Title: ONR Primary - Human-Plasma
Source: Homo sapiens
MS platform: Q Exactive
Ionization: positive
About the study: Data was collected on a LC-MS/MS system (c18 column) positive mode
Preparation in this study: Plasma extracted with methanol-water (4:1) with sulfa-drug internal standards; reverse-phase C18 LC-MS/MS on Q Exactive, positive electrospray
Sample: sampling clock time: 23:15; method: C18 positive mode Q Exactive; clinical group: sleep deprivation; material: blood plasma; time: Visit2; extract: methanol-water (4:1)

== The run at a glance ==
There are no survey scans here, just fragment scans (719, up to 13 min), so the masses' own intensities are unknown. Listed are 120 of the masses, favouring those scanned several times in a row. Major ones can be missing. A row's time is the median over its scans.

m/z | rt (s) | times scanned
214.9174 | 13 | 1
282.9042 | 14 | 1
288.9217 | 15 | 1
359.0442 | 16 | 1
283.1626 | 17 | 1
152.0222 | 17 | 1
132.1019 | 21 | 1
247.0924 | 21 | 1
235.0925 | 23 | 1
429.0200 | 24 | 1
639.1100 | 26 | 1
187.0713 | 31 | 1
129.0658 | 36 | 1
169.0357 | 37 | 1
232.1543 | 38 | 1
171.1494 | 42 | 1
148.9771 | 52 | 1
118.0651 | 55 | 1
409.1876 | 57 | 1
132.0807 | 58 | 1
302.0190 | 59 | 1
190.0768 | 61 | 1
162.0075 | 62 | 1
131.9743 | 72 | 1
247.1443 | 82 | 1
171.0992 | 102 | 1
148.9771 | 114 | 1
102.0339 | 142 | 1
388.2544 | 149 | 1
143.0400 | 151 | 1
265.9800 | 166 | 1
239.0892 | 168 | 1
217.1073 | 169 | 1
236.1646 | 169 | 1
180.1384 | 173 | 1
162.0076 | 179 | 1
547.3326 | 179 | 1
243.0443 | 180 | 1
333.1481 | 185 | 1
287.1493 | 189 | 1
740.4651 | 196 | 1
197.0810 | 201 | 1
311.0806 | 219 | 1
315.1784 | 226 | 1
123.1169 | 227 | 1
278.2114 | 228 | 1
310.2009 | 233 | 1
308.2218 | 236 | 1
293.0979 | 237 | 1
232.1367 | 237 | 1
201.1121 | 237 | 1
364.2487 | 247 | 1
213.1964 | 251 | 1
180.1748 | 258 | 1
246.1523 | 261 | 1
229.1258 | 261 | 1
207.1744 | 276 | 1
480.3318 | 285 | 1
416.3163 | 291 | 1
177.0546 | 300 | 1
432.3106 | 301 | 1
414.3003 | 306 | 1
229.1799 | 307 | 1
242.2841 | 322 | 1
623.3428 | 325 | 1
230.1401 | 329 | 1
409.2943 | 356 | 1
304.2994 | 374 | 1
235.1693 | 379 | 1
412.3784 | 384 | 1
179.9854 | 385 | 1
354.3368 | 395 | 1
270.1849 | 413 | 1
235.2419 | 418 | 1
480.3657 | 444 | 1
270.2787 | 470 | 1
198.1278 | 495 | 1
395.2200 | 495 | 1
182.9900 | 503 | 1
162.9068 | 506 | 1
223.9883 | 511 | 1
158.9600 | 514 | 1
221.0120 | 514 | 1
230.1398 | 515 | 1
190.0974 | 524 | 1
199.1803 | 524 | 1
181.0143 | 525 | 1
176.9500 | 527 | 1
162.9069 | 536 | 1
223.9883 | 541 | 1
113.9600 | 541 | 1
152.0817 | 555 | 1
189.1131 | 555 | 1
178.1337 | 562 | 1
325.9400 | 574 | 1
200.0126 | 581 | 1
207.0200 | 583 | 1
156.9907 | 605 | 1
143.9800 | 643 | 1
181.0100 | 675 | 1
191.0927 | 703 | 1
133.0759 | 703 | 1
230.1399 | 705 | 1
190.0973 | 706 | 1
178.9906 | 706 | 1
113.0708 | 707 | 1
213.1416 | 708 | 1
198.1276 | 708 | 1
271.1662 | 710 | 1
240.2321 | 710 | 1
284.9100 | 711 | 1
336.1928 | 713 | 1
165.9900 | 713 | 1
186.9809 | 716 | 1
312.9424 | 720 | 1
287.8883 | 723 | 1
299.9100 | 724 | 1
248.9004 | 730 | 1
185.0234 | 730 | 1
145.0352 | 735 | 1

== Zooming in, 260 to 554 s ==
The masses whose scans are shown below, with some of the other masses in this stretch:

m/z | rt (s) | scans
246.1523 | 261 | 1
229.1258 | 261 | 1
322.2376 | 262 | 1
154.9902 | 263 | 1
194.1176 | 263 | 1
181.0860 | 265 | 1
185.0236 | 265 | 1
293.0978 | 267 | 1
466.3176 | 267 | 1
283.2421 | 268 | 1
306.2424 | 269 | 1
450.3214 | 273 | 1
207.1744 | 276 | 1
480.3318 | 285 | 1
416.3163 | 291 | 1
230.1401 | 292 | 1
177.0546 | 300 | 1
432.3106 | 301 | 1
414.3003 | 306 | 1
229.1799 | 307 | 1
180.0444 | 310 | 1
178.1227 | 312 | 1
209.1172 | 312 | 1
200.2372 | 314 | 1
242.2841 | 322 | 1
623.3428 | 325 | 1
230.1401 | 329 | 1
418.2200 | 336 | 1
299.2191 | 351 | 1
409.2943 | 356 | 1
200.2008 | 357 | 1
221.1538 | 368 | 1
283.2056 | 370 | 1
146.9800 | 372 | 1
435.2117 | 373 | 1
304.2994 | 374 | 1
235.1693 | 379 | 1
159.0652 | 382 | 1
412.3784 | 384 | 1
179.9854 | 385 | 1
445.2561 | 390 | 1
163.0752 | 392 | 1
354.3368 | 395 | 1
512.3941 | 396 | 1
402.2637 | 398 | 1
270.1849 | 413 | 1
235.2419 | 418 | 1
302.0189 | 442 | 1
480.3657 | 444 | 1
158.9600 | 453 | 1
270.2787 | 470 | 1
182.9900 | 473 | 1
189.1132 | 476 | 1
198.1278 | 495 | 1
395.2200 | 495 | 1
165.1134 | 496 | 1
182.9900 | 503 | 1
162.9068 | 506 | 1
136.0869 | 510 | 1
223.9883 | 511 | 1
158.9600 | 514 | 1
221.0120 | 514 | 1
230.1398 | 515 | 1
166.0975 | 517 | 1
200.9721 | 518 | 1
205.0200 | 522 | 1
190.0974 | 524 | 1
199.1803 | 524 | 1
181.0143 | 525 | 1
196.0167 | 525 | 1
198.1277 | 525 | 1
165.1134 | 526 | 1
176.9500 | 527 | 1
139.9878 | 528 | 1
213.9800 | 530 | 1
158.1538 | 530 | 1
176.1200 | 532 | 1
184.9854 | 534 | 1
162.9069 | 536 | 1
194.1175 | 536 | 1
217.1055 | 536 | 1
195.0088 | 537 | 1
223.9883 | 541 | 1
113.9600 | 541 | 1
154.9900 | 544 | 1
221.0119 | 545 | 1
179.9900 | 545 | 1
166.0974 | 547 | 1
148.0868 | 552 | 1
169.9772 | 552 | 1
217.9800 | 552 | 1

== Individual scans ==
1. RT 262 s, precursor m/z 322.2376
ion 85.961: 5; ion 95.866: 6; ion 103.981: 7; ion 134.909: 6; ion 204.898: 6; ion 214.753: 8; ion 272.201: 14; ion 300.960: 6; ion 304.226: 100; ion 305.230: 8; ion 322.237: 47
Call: The ion is C19H32NO3+. A better scan would help confirm this.
Annotated peaks: 322.237 C19H32NO3+ (precursor); 304.226 C19H30NO2+; 272.201 C18H26NO+
Chance of each structure for C19H31NO3 [M+H]+: 14% CCCCCCCCC1CCC(O)c2[nH]c(C)c(OC)c(=O)c21; 4% CCCCCCCCC1CCCc2[nH]c(CO)c(OC)c(=O)c21; 82% not listed

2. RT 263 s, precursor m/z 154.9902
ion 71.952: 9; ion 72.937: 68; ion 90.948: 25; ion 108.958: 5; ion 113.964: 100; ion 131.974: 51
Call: Likely inorganic or metal-containing ion.

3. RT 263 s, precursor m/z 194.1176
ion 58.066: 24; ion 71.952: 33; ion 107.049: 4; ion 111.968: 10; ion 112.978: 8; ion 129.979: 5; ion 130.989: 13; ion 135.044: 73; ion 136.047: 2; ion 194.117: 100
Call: Likely formula C11H16NO2 ([M]+, ion C11H16NO2+).
Annotated peaks: 194.117 C11H16NO2+ (precursor); 135.044 C8H7O2+; 107.049 C7H7O+; 58.066 C3H8N+
Chance of each structure for C11H16NO2 [M]+: 48% (4-carboxyphenyl)methyl-trimethylazanium, C[N+](C)(C)Cc1ccc(C(=O)O)cc1; 3% (3-carboxyphenyl)methyl-trimethylazanium, C[N+](C)(C)Cc1cccc(C(=O)O)c1; 49% not listed

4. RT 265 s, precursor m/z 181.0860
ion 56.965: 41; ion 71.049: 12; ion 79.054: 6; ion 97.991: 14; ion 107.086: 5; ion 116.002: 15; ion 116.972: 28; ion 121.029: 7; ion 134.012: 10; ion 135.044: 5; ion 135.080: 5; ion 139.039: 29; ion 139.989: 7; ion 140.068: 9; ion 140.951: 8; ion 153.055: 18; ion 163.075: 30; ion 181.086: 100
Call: Likely formula C10H12O3 ([M+H]+, ion C10H13O3+).

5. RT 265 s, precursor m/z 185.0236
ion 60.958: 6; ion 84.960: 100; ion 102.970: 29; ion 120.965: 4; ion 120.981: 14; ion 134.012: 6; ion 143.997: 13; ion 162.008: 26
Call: Likely calcium adduct ion: CaC5H9N2O3+.

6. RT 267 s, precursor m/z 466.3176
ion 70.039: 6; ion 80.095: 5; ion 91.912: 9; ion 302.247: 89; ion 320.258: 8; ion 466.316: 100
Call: [M+H]+ of C26H43NO6; a weak lead is glycocholic acid, CC(CCC(=O)NCC(=O)O)C1CCC2C3C(O)CC4CC(O)CCC4(C)C3CC(O)C12C or something close to it. Class: Steroids and steroid derivatives. A better scan would help confirm this.
Annotated peaks: 466.316 C26H44NO6+ (precursor); 320.258 C20H34NO2+; 302.247 C20H32NO+
Chance of each structure for C26H43NO6 [M+H]+: 7% glycocholic acid, CC(CCC(=O)NCC(=O)O)C1CCC2C3C(O)CC4CC(O)CCC4(C)C3CC(O)C12C; 6% CC(CCC(=O)NCC(=O)O)C1CCC2C3CC(O)C4C(O)CCCC4(C)C3CC(O)C12C; 6% CC(CCC=O)C1CCC2C3C(O)CC4CC(O)(NCC(=O)O)CCC4(C)C3CC(O)C12C; 5% CC(CCC(=O)NCC(=O)O)C1CCC2C3(O)CCC4CC(O)CCC4(C)C3CC(O)C12C; 5% CC(CCC(=O)O)C1CCC2C3C(O)CC4CC(OC(=O)CN)CCC4(C)C3CC(O)C12C; 71% not listed

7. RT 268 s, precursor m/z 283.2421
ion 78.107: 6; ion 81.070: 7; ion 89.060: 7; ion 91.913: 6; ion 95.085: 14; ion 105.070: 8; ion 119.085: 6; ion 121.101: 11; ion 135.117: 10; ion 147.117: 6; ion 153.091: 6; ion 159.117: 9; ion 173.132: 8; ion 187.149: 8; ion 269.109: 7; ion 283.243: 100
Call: Tentative composition C21H31+.
Annotated peaks: 283.243 C21H31+ (precursor); 187.149 C14H19+; 173.132 C13H17+; 159.117 C12H15+; 147.117 C11H15+; 135.117 C10H15+; 121.101 C9H13+; 119.085 C9H11+; 105.070 C8H9+; 95.085 C7H11+; 81.070 C6H9+

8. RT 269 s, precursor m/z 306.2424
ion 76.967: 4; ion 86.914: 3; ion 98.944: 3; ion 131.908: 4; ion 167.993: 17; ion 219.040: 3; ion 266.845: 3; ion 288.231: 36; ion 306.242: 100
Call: The ion is C19H32NO2+. A better scan would help confirm this.

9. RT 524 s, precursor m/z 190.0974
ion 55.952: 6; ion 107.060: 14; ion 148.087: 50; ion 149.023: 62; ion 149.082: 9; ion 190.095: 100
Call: Neutral losses: C2H2O to 148.087. Fragments with one fitting formula: 148.087 C8H10N3+, 107.060 C6H7N2+.

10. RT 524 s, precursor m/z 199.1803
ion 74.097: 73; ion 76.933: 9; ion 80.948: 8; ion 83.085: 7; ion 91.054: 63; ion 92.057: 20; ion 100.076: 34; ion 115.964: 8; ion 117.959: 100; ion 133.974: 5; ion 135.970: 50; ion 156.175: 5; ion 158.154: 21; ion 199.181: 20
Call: Likely formula C11H22N2O ([M+H]+, ion C11H23N2O+). Class: Organic carbonic acids and derivatives.
Annotated peaks: 199.181 C11H23N2O+ (precursor); 158.154 C9H20NO+; 156.175 C10H22N+; 100.076 C5H10NO+; 91.054 C7H7+; 83.085 C6H11+; 74.097 C4H12N+
Chance of each structure for C11H22N2O [M+H]+: 38% 3-cyclohexyl-1,1-diethylurea, CCN(CC)C(=O)NC1CCCCC1; 62% not listed

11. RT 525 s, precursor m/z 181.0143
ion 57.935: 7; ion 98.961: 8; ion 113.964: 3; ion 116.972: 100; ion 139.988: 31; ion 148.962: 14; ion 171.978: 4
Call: Likely inorganic or metal-containing ion.

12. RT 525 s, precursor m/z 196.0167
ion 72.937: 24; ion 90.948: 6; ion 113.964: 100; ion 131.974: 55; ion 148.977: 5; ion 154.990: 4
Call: Likely inorganic or metal-containing ion.

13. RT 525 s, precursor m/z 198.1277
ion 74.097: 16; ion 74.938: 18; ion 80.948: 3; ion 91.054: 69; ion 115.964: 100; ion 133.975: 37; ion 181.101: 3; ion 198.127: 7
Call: The ion is C14H16N+. Some main peaks are unassigned, so the spectrum may be mixed.

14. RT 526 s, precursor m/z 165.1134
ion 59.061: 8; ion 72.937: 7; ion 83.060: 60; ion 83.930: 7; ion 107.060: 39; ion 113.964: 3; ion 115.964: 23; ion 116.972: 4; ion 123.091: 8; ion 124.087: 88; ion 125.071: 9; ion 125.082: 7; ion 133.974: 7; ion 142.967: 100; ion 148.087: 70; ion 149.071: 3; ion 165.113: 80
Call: Tentative composition C8H13N4+.
Annotated peaks: 165.113 C8H13N4+ (precursor); 148.087 C8H10N3+; 125.082 C5H9N4+; 124.087 C6H10N3+; 123.091 C7H11N2+; 107.060 C6H7N2+; 83.060 C4H7N2+; 59.061 C2H7N2+

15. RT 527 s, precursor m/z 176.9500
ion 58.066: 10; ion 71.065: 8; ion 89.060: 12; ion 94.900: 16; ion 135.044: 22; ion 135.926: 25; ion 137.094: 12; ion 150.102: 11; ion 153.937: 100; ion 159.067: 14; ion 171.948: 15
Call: Likely inorganic or metal-containing ion.

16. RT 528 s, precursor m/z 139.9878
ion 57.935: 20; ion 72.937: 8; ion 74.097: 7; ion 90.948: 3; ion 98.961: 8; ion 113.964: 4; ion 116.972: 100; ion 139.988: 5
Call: Likely nickel adduct ion: NiC4H6N2+.

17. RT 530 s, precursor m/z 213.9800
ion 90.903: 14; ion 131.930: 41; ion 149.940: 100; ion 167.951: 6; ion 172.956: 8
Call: Likely inorganic or metal-containing ion.

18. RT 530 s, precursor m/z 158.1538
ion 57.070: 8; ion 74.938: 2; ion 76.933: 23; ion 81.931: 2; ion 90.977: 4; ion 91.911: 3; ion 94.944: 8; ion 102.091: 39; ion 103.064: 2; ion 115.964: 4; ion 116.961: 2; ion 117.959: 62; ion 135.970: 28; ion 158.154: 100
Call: Likely formula C9H19NO ([M+H]+, ion C9H20NO+).

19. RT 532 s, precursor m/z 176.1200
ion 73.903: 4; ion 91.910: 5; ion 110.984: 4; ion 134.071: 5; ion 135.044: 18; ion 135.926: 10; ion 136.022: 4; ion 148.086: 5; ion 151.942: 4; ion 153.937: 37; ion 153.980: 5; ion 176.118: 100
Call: Likely inorganic or metal-containing ion. A better scan would help confirm this.

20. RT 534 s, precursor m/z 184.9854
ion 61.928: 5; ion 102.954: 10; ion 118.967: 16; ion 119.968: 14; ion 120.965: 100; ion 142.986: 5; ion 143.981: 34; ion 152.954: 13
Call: Likely inorganic or metal-containing ion.

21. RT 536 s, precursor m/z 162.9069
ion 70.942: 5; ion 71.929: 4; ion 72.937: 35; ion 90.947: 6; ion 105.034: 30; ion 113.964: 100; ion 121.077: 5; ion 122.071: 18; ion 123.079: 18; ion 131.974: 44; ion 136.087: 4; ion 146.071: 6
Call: Likely inorganic or metal-containing ion.

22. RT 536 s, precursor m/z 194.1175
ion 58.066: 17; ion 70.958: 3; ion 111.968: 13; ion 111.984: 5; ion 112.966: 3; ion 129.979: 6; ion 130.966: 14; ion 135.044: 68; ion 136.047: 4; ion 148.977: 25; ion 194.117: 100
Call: Tentatively (4-carboxyphenyl)methyl-trimethylazanium, C[N+](C)(C)Cc1ccc(C(=O)O)cc1 (C11H16NO2, [M]+).
Annotated peaks: 194.117 C11H16NO2+ (precursor); 135.044 C8H7O2+; 58.066 C3H8N+
Chance of each structure for C11H16NO2 [M]+: 52% (4-carboxyphenyl)methyl-trimethylazanium, C[N+](C)(C)Cc1ccc(C(=O)O)cc1; 48% not listed

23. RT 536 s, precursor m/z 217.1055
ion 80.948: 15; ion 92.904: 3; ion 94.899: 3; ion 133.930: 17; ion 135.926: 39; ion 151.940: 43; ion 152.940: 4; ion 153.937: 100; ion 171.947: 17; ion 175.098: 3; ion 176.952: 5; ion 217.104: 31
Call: Likely inorganic or metal-containing ion.

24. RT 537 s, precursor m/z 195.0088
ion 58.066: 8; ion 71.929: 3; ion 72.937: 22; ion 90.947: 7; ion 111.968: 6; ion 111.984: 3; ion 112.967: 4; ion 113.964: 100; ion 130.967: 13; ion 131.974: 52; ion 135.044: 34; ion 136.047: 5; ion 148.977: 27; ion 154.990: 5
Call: Likely inorganic or metal-containing ion.

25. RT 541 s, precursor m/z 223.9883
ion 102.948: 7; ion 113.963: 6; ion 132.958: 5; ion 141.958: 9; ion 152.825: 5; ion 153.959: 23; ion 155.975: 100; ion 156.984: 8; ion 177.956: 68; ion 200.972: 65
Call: Likely inorganic or metal-containing ion.

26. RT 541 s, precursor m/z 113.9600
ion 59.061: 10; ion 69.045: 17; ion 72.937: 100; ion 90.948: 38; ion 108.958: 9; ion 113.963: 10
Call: Likely inorganic or metal-containing ion.

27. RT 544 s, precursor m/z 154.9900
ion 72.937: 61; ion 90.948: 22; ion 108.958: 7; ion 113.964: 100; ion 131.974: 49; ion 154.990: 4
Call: Likely inorganic or metal-containing ion.

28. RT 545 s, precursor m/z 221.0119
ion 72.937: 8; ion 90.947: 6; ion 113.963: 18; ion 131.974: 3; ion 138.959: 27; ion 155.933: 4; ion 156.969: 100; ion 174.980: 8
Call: Likely inorganic or metal-containing ion.

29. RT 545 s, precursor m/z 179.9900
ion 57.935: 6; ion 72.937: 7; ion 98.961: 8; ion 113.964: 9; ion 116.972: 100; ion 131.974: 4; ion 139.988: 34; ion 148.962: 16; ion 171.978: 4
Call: Likely inorganic or metal-containing ion.

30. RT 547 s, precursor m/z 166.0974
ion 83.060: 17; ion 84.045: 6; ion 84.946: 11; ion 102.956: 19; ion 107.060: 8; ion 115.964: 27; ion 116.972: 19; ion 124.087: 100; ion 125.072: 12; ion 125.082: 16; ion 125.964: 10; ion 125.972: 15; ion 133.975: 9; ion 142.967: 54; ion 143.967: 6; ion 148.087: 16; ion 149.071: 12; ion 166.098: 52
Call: Likely formula C8H11N3O ([M+H]+, ion C8H12N3O+).

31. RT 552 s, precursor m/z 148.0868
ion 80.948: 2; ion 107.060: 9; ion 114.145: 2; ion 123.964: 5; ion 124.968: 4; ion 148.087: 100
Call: The ion is C8H10N3+.

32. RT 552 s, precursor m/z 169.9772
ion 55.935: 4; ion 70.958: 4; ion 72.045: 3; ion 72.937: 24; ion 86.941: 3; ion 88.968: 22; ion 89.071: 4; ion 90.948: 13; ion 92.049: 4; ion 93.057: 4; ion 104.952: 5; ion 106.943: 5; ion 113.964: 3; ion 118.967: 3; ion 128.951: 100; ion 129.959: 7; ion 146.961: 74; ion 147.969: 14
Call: Likely inorganic or metal-containing ion.

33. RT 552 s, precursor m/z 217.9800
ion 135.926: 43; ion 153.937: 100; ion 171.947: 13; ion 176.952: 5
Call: Likely inorganic or metal-containing ion.

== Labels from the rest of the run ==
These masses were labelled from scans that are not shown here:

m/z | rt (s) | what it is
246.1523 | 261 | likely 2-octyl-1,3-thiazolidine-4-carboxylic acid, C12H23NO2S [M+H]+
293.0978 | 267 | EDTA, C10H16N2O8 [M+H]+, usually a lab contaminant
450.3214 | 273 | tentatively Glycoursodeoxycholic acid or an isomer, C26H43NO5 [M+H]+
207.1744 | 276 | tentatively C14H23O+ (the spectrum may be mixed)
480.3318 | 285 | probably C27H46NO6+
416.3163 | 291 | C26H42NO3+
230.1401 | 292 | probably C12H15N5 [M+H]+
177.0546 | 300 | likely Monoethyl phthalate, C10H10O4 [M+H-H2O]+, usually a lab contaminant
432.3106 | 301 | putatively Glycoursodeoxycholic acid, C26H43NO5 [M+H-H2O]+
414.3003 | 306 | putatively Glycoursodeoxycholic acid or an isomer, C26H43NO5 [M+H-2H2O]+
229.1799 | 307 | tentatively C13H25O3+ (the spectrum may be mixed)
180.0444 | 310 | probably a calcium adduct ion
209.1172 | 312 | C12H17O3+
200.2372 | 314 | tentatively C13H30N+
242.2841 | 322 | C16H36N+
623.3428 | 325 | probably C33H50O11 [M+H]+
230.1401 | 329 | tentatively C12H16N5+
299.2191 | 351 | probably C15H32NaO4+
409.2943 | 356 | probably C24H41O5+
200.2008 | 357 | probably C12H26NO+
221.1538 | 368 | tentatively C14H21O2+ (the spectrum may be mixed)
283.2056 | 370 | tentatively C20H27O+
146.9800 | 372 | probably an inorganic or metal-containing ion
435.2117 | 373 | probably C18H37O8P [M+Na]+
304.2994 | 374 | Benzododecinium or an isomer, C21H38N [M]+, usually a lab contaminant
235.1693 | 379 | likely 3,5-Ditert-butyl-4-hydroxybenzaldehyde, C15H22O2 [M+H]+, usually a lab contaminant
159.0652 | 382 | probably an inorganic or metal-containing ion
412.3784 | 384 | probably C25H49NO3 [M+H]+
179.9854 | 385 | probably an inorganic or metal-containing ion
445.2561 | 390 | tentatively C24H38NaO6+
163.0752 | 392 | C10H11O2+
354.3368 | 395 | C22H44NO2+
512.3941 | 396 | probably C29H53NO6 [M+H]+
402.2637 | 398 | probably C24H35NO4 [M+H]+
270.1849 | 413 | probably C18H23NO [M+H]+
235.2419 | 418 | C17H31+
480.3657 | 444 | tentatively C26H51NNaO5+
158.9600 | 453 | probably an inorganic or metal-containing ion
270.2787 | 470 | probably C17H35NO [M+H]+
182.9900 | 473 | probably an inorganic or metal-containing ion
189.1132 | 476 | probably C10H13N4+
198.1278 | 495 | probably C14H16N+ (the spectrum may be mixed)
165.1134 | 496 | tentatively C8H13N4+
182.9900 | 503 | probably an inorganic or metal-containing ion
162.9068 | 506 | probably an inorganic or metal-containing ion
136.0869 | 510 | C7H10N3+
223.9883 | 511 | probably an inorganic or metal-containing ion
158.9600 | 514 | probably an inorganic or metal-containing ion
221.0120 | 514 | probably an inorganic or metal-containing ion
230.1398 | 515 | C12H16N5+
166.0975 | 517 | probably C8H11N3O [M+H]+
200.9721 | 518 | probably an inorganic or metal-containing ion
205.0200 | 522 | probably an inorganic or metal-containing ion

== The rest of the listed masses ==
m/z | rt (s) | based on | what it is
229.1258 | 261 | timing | probably [M+H-NH3]+ of the molecule that gives 246.1523 (likely 2-octyl-1,3-thiazolidine-4-carboxylic acid)
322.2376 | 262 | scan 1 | probably C19H32NO3+
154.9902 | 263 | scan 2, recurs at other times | probably an inorganic or metal-containing ion (perhaps background, or a peak's tail)
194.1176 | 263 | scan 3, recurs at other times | probably C11H16NO2 [M]+ (perhaps background, or a peak's tail)
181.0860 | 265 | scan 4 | probably C10H12O3 [M+H]+
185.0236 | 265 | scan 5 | probably a calcium adduct ion
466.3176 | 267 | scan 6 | tentatively glycocholic acid or an isomer, C26H43NO6 [M+H]+
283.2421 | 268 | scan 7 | tentatively C21H31+
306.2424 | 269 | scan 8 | probably C19H32NO2+
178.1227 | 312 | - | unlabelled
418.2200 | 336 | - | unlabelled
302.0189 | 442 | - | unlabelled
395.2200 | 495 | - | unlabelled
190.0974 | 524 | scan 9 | unlabelled
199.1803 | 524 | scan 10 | probably C11H22N2O [M+H]+
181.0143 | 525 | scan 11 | probably an inorganic or metal-containing ion
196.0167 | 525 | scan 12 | probably an inorganic or metal-containing ion
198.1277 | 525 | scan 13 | probably C14H16N+ (the spectrum may be mixed)
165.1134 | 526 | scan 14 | tentatively C8H13N4+
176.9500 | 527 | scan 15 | probably an inorganic or metal-containing ion
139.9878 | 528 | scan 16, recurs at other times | probably a nickel adduct ion (perhaps background, or a peak's tail)
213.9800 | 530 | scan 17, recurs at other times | probably an inorganic or metal-containing ion (perhaps background, or a peak's tail)
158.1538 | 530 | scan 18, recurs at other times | probably C9H19NO [M+H]+ (perhaps background, or a peak's tail)
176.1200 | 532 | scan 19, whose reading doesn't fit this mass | unlabelled
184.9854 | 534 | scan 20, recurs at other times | probably an inorganic or metal-containing ion (perhaps background, or a peak's tail)
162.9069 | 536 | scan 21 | probably an inorganic or metal-containing ion
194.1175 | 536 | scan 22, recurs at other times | tentatively (4-carboxyphenyl)methyl-trimethylazanium, C11H16NO2 [M]+, usually a lab contaminant (perhaps background, or a peak's tail)
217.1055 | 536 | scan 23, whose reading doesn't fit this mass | unlabelled
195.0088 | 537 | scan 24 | probably an inorganic or metal-containing ion
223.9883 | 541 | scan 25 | probably an inorganic or metal-containing ion
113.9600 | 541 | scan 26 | probably an inorganic or metal-containing ion
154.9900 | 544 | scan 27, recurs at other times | probably an inorganic or metal-containing ion (perhaps background, or a peak's tail)
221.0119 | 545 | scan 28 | probably an inorganic or metal-containing ion
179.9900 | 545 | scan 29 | probably an inorganic or metal-containing ion
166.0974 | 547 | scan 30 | probably C8H11N3O [M+H]+
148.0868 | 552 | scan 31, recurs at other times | probably C8H10N3+ (perhaps background, or a peak's tail)
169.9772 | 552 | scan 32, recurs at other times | probably an inorganic or metal-containing ion (perhaps background, or a peak's tail)
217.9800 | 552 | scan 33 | probably an inorganic or metal-containing ion

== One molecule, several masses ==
- At 261 s, 2 masses probably come from one molecule, likely 2-octyl-1,3-thiazolidine-4-carboxylic acid (C12H23NO2S): 246.1523 [M+H]+ and 229.1258 [M+H-NH3]+.